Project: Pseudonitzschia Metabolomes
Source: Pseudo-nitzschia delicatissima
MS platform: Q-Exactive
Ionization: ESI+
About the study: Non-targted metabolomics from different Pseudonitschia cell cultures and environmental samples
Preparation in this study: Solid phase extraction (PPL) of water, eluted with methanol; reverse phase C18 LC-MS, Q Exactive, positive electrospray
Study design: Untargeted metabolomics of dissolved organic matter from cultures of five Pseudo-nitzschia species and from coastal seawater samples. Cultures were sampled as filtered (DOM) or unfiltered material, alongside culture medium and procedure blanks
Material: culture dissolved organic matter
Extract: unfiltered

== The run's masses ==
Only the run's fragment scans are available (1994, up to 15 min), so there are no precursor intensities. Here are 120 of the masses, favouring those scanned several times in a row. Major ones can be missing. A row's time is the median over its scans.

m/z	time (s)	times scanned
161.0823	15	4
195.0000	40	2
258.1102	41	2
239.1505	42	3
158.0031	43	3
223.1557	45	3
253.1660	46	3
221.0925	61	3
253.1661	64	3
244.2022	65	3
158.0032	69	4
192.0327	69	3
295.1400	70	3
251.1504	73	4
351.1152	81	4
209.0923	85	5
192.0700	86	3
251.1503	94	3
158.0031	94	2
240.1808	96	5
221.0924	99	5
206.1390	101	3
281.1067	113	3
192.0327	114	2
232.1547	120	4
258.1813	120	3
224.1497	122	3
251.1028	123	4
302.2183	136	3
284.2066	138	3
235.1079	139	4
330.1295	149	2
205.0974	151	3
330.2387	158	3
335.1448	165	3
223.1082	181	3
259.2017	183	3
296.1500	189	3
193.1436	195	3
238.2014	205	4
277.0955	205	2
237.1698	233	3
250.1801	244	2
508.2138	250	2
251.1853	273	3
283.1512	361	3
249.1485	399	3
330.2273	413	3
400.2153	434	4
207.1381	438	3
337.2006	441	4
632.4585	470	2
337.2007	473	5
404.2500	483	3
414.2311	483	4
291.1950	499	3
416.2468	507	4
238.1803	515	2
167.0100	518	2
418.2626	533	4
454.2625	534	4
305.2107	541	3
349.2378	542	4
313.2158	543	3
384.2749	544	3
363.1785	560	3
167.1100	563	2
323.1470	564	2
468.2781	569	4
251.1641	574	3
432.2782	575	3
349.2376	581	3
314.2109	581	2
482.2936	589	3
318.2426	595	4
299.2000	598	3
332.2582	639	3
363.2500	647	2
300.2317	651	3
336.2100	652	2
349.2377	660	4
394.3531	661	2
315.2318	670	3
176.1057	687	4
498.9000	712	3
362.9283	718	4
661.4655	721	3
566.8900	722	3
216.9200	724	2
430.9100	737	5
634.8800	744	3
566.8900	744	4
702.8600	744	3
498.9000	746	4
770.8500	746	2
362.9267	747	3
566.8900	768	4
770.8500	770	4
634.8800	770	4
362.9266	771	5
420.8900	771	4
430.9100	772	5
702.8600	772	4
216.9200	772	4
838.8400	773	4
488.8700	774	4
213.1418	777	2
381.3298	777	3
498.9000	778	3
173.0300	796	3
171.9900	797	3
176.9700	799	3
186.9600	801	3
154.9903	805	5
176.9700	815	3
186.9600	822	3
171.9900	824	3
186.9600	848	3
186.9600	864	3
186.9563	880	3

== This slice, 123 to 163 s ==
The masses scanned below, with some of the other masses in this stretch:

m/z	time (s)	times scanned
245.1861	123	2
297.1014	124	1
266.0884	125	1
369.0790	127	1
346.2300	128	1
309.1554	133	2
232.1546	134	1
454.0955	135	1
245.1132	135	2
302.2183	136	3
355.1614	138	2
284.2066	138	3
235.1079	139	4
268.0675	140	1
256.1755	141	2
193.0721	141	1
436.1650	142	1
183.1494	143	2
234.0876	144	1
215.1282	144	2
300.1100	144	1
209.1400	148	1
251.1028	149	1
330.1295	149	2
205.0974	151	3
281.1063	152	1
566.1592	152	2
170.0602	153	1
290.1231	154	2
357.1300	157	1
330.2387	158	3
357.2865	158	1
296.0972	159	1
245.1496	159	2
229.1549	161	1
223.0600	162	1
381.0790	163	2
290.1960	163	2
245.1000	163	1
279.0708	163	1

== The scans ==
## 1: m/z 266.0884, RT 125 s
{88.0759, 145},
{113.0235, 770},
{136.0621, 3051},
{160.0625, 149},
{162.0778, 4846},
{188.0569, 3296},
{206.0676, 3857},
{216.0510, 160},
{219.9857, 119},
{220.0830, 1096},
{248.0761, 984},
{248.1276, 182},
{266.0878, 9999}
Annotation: Likely formula C10H11N5O4 ([M+H]+, ion C10H12N5O4+). Likely class: Carboxylic acids and derivatives.
Assigned peaks: 266.0878: precursor; 220.0830: C9H10N5O2+ (CH2O2 lost); 206.0676: C8H8N5O2+ (C2H4O2 lost); 188.0569: C8H6N5O+ (C2H6O3 lost); 162.0778: C7H8N5+; 136.0621: C5H6N5+; 113.0235: C5H5O3+

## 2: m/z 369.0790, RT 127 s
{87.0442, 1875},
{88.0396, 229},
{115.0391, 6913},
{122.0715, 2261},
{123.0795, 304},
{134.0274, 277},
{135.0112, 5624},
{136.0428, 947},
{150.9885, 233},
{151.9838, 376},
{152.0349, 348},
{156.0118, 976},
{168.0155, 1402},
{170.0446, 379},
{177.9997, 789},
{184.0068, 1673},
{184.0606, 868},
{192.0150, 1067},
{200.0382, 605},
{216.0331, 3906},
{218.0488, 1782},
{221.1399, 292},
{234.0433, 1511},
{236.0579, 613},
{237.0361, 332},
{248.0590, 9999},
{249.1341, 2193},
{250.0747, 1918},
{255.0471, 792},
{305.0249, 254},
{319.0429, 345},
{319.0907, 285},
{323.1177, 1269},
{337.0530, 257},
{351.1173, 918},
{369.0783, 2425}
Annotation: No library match. Tentative formulas, best first: C12H21N2O7S2+ 0.28. Fragments with one fitting formula: 122.0715 C6H8N3+, 115.0391 C5H7O3+, 87.0442 C4H7O2+.

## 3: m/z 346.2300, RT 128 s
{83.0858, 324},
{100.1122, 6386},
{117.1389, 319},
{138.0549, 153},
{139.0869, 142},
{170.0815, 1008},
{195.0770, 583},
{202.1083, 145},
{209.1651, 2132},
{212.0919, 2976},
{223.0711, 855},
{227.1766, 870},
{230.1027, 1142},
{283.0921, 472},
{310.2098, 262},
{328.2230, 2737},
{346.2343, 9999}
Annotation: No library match. No formula scored well. Fragments with one fitting formula: 100.1122 C6H14N+, 83.0858 C6H11+.

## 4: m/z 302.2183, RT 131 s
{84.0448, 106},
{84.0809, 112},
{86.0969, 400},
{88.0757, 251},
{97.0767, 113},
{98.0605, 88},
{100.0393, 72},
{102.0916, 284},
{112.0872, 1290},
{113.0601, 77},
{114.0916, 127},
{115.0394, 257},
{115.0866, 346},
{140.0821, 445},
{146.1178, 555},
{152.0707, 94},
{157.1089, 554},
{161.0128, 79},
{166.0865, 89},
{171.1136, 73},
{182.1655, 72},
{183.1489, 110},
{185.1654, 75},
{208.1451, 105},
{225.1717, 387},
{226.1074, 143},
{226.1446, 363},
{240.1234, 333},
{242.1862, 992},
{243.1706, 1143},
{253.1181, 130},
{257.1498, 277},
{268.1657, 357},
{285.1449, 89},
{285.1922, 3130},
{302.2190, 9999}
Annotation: Likely formula C13H27N5O3 ([M+H]+, ion C13H28N5O3+). Likely class: Carboxylic acids and derivatives.
Assigned peaks: 302.2190: precursor; 285.1922: C13H25N4O3+ (NH3 lost); 243.1706: C12H23N2O3+ (CH5N3 lost); 242.1862: C12H24N3O2+ (CH4N2O lost); 225.1717: C11H21N4O+ (C2H7NO2 lost); 157.1089: C6H13N4O+; 146.1178: C7H16NO2+; 140.0821: C6H10N3O+; 115.0866: C5H11N2O+; 115.0394: C5H7O3+; 112.0872: C5H10N3+; 102.0916: C5H12NO+; 88.0757: C4H10NO+; 86.0969: C5H12N+

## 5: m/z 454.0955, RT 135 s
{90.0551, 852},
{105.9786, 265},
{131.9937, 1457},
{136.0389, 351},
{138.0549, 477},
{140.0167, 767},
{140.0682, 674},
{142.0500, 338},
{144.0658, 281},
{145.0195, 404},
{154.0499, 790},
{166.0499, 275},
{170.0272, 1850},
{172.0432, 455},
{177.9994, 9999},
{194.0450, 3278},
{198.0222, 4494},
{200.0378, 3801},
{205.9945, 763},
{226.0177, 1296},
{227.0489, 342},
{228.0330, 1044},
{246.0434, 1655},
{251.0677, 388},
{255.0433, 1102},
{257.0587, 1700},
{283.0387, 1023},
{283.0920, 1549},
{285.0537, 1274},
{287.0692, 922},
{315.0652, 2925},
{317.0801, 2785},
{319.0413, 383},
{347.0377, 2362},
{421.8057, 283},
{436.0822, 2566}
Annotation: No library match. Tentative formulas, best first: C15H24N3O9S2+ 0.72. Top candidate: [M+H]+ of C15H23N3O9S2. Under C15H24N3O9S2+: peaks explained: 347.0377 C12H15N2O6S2+, 317.0801 C12H17N2O6S+, 315.0652 C12H15N2O6S+, 287.0692 C11H15N2O5S+, 285.0537 C11H13N2O5S+, 283.0920 C12H15N2O6+, 283.0387 C11H11N2O5S+, 257.0587 C10H13N2O4S+, 255.0433 C10H11N2O4S+, 246.0434 C9H12NO5S+, 228.0330 C9H10NO4S+, 226.0177 C9H8NO4S+, 205.9945 C6H8NO3S2+, 200.0378 C8H10NO3S+, 198.0222 C8H8NO3S+, 194.0450 C9H8NO4+, 172.0432 C7H10NO2S+, 170.0272 C7H8NO2S+, 154.0499 C7H8NO3+, 140.0167 C6H6NOS+, 138.0549 C7H8NO2+, 90.0551 C3H8NO2+.

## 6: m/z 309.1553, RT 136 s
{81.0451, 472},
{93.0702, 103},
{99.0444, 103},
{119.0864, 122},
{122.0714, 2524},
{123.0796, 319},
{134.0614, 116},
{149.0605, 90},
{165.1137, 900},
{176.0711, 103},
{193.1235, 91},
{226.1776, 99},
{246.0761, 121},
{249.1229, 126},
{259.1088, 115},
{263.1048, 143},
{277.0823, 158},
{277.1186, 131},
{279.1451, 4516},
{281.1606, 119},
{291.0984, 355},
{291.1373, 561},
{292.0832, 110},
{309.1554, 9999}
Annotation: Tentative composition C14H21N4O4+. A better scan would help confirm this.
Assigned peaks: 309.1554: precursor; 279.1451: C13H19N4O3+ (CH2O lost); 165.1137: C8H13N4+; 122.0714: C6H8N3+; 81.0451: C4H5N2+

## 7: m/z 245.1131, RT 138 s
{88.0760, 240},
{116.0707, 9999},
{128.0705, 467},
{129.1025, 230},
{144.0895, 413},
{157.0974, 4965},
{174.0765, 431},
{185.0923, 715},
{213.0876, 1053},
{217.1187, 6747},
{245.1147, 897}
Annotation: Likely formula C10H16N2O5 ([M+H]+, ion C10H17N2O5+). Likely class: Carboxylic acids and derivatives.
Assigned peaks: 245.1147: precursor; 217.1187: C9H17N2O4+ (CO lost); 213.0876: C9H13N2O4+ (CH4O lost); 185.0923: C8H13N2O3+ (C2H4O2 lost); 174.0765: C7H12NO4+ (C3H5NO lost); 157.0974: C7H13N2O2+ (C3H4O3 lost); 128.0705: C6H10NO2+; 116.0707: C5H10NO2+
Possible structures for C10H16N2O5 [M+H]+ (probability): COC(=O)CN1CCN(CC(=O)OC)C(=O)C1: 46%; something else: 54%

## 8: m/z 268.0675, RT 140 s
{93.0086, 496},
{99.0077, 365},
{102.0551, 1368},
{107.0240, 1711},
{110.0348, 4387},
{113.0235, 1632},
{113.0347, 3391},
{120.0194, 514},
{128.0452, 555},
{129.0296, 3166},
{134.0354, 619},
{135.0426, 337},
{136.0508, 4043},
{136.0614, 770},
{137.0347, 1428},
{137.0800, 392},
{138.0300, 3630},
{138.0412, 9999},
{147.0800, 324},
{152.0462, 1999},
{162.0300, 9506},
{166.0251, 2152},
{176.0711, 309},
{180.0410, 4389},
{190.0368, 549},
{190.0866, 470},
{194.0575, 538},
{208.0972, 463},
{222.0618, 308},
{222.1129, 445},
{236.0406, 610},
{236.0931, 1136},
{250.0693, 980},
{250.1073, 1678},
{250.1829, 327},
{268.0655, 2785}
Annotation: Likely formula C9H9N5O5 ([M+H]+, ion C9H10N5O5+). Likely class: Carboxylic acids and derivatives.
Assigned peaks: 268.0655: precursor; 236.0406: C8H6N5O4+ (CH4O lost); 190.0368: C7H4N5O2+ (C2H6O3 lost); 180.0410: C7H6N3O3+ (C2H4N2O2 lost); 166.0251: C6H4N3O3+; 162.0300: C7H4N3O2+; 152.0462: C6H6N3O2+; 138.0300: C5H4N3O2+; 137.0347: C6H5N2O2+; 136.0508: C6H6N3O+; 134.0354: C6H4N3O+; 129.0296: C4H5N2O3+; 128.0452: C4H6N3O2+; 113.0347: C4H5N2O2+; 113.0235: C5H5O3+; 110.0348: C4H4N3O+; 107.0240: C5H3N2O+; 93.0086: C4HN2O+

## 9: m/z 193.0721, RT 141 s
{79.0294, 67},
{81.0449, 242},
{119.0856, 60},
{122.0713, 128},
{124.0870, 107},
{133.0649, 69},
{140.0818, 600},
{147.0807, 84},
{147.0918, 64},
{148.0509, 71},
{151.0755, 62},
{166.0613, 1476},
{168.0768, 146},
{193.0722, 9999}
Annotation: Ion formula C8H9N4O2+; adduct and structure open.
Assigned peaks: 193.0722: precursor; 166.0613: C7H8N3O2+ (HCN lost); 148.0509: C7H6N3O+ (CH3NO lost); 122.0713: C6H8N3+ (C2HNO2 lost); 81.0449: C4H5N2+; 79.0294: C4H3N2+
Possible structures for C8H8N4O2 [M+H]+ (probability): 6,7-dimethyl-1H-pteridine-2,4-dione, Cc1nc2[nH]c(=O)[nH]c(=O)c2nc1C: 23%; 7,8-dimethylpteridine-2,4-dione, Cc1cnc2c(=O)[nH]c(=O)nc-2n1C: 16%; 1,6-dimethylpteridine-2,4-dione, Cc1cnc2c(n1)c(=O)[nH]c(=O)n2C: 3%; Cc1cn(C)c2nc(=O)[nH]c(=O)c-2n1 (in silico): 3%; something else: 55%

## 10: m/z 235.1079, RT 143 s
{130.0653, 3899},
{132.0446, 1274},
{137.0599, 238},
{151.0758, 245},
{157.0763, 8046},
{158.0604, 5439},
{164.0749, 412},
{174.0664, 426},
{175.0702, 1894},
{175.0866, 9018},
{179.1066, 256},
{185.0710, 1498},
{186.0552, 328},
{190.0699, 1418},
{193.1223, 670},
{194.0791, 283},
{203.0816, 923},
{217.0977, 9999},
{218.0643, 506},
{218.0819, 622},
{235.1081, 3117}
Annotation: Likely formula C12H14N2O3 ([M+H]+, ion C12H15N2O3+).
Assigned peaks: 235.1081: precursor; 218.0819: C12H12NO3+ (NH3 lost); 217.0977: C12H13N2O2+ (H2O lost); 203.0816: C11H11N2O2+ (CH4O lost); 185.0710: C11H9N2O+; 175.0866: C10H11N2O+ (C2H4O2 lost); 158.0604: C10H8NO+ (C2H7NO2 lost); 157.0763: C10H9N2+ (C2H6O3 lost); 132.0446: C8H6NO+; 130.0653: C9H8N+
Possible structures for C12H14N2O3 [M+H]+ (probability): COC(=O)C(N)CC1C(=O)Nc2ccccc21 (in silico): 15%; COC(=O)CC1c2ccccc2NC(=O)C1N: 5%; COC(=O)C1CC2c3ccccc3NOC2N1: 5%; COC(=O)C1CC2(O)c3ccccc3NC2N1: 5%; something else: 70%

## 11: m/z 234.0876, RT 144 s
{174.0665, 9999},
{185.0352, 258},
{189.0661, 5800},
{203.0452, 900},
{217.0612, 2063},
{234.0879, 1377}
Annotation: Likely formula C11H11N3O3 ([M+H]+, ion C11H12N3O3+).
Assigned peaks: 234.0879: precursor; 217.0612: C11H9N2O3+ (NH3 lost); 203.0452: C10H7N2O3+ (CH5N lost); 189.0661: C10H9N2O2+ (CH3NO lost); 174.0665: C9H8N3O+ (C2H4O2 lost)

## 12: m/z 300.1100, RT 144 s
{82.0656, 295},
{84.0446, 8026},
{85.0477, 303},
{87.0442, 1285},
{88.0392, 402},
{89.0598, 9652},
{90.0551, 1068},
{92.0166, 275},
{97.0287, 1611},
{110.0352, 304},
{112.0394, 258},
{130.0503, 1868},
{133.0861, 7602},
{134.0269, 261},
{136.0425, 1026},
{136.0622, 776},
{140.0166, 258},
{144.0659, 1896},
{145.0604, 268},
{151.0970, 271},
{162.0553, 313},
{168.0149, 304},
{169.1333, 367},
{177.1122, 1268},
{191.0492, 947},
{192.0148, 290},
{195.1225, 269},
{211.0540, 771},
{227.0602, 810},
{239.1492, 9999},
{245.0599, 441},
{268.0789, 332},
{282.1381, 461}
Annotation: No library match. No formula scored well. Fragments with one fitting formula: 144.0659 C6H10NO3+, 133.0861 C6H13O3+, 130.0503 C5H8NO3+, 97.0287 C5H5O2+, 90.0551 C3H8NO2+, 89.0598 C4H9O2+, 87.0442 C4H7O2+, 84.0446 C4H6NO+. Commonly read as 133.0861 (polyethylene glycol unit), 89.0598 (polyethylene glycol unit), 84.0446 (glutamate or glutamine fragment), though other structures fit.

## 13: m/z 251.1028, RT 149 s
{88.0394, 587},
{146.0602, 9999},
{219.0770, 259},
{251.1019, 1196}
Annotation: Likely formula C12H14N2O4 ([M+H]+, ion C12H15N2O4+).
Assigned peaks: 251.1019: precursor; 146.0602: C9H8NO+; 88.0394: C3H6NO2+
Possible structures for C12H14N2O4 [M+H]+ (probability): COC(=O)C(N)CC1(O)C(=O)Nc2ccccc21 (in silico): 10%; something else: 90%

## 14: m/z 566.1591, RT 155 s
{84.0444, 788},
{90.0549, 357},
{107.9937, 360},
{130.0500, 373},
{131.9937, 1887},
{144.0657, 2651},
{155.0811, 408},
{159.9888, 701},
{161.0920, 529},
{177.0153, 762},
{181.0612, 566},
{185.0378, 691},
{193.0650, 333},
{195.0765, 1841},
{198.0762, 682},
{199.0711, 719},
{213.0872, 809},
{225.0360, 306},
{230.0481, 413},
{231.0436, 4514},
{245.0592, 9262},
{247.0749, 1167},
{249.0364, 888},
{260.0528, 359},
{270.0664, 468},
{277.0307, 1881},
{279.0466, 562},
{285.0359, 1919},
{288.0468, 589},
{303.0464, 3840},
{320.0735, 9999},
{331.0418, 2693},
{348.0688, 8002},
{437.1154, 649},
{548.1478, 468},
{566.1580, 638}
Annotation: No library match. No formula scored well. Fragments with one fitting formula: 161.0920 C6H13N2O3+, 144.0657 C6H10NO3+, 84.0444 C4H6NO+.

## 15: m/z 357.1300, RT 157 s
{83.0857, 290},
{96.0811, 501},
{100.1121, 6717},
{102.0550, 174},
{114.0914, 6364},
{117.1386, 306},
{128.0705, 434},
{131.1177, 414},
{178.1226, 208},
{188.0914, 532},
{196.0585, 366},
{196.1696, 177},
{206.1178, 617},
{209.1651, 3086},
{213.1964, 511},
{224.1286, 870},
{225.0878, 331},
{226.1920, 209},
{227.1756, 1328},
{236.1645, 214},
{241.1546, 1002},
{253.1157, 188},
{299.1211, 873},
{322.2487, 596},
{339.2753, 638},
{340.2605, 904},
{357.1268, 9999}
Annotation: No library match. Tentative formulas, best first: C15H21N2O8+ 0.11; C16H25N2O3S2+ 0.10. Fragments with one fitting formula: 128.0705 C6H10NO2+, 114.0914 C6H12NO+, 100.1121 C6H14N+, 96.0811 C6H10N+.

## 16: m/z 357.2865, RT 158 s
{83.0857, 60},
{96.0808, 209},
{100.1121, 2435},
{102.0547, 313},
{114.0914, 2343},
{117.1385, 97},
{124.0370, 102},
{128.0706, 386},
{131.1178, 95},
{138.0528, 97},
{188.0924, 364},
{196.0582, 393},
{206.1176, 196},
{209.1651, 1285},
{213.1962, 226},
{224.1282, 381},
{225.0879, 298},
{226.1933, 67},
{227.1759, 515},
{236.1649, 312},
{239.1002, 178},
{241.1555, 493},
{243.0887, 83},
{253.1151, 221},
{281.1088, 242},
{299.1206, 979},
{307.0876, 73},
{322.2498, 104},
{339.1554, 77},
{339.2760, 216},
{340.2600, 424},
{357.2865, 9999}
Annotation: Likely formula C18H36N4O3 ([M+H]+, ion C18H37N4O3+).
Assigned peaks: 357.2865: precursor; 340.2600: C18H34N3O3+ (NH3 lost); 339.2760: C18H35N4O2+ (H2O lost); 322.2498: C18H32N3O2+ (H2O + NH3 lost); 241.1555: C12H21N2O3+; 227.1759: C12H23N2O2+; 213.1962: C12H25N2O+; 209.1651: C12H21N2O+; 128.0706: C6H10NO2+; 114.0914: C6H12NO+; 102.0547: C4H8NO2+; 100.1121: C6H14N+; 96.0808: C6H10N+

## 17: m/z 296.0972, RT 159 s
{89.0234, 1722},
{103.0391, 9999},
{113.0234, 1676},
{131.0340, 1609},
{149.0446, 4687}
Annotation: Likely formula C10H14O9 ([M+NH4]+, ion C10H18NO9+).
Assigned peaks: 149.0446: C5H9O5+; 131.0340: C5H7O4+; 113.0234: C5H5O3+; 103.0391: C4H7O3+; 89.0234: C3H5O3+

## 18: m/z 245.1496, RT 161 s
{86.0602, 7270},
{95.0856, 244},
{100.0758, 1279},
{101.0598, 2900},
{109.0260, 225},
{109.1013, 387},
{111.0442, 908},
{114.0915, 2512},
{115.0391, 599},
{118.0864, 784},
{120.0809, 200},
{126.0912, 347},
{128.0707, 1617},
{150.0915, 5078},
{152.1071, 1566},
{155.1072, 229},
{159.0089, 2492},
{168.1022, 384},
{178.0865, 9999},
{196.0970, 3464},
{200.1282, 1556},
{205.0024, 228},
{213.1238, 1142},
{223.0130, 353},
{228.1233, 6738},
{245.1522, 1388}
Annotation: Ion formula C11H21N2O4+; adduct and structure open.
Assigned peaks: 245.1522: precursor; 228.1233: C11H18NO4+ (NH3 lost); 213.1238: C10H17N2O3+ (CH4O lost); 200.1282: C10H18NO3+ (CH3NO lost); 196.0970: C10H14NO3+; 178.0865: C10H12NO2+; 152.1071: C9H14NO+ (C2H7NO3 lost); 150.0915: C9H12NO+; 128.0707: C6H10NO2+; 118.0864: C5H12NO2+; 115.0391: C5H7O3+; 114.0915: C6H12NO+; 111.0442: C6H7O2+; 101.0598: C5H9O2+; 100.0758: C5H10NO+; 86.0602: C4H8NO+

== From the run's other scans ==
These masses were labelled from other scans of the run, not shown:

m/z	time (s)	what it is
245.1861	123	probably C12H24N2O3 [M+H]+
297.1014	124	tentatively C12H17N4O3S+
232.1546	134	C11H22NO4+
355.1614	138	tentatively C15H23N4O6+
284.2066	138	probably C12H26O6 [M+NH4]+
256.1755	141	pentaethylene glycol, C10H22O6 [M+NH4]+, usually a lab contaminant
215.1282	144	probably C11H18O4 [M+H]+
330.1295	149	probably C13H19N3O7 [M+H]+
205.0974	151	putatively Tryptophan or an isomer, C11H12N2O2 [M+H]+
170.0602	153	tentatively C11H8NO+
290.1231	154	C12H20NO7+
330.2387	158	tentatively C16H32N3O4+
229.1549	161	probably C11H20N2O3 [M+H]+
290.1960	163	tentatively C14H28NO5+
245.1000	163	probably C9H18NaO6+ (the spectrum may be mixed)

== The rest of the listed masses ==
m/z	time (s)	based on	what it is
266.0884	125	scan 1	probably C10H11N5O4 [M+H]+
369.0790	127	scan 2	unknown
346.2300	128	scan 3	unknown
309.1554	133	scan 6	tentatively C14H21N4O4+
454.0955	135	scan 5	unknown
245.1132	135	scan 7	probably C10H16N2O5 [M+H]+
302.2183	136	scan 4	probably C13H27N5O3 [M+H]+
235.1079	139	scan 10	probably C12H14N2O3 [M+H]+
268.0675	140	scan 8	probably C9H9N5O5 [M+H]+
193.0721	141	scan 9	C8H9N4O2+
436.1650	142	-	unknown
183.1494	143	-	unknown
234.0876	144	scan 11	probably C11H11N3O3 [M+H]+
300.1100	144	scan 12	unknown
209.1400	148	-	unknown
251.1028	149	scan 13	probably C12H14N2O4 [M+H]+
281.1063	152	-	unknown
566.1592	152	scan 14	unknown
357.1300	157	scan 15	unknown
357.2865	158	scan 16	probably C18H36N4O3 [M+H]+
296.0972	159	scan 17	probably C10H14O9 [M+NH4]+
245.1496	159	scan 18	C11H21N2O4+
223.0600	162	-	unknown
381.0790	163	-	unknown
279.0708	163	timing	probably [M+H]+ of the molecule that gives 296.0972 (C10H14O9)

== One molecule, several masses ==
- At 159 s, 2 masses probably come from one molecule, C10H14O9: 296.0972 [M+NH4]+ and 279.0708 [M+H]+.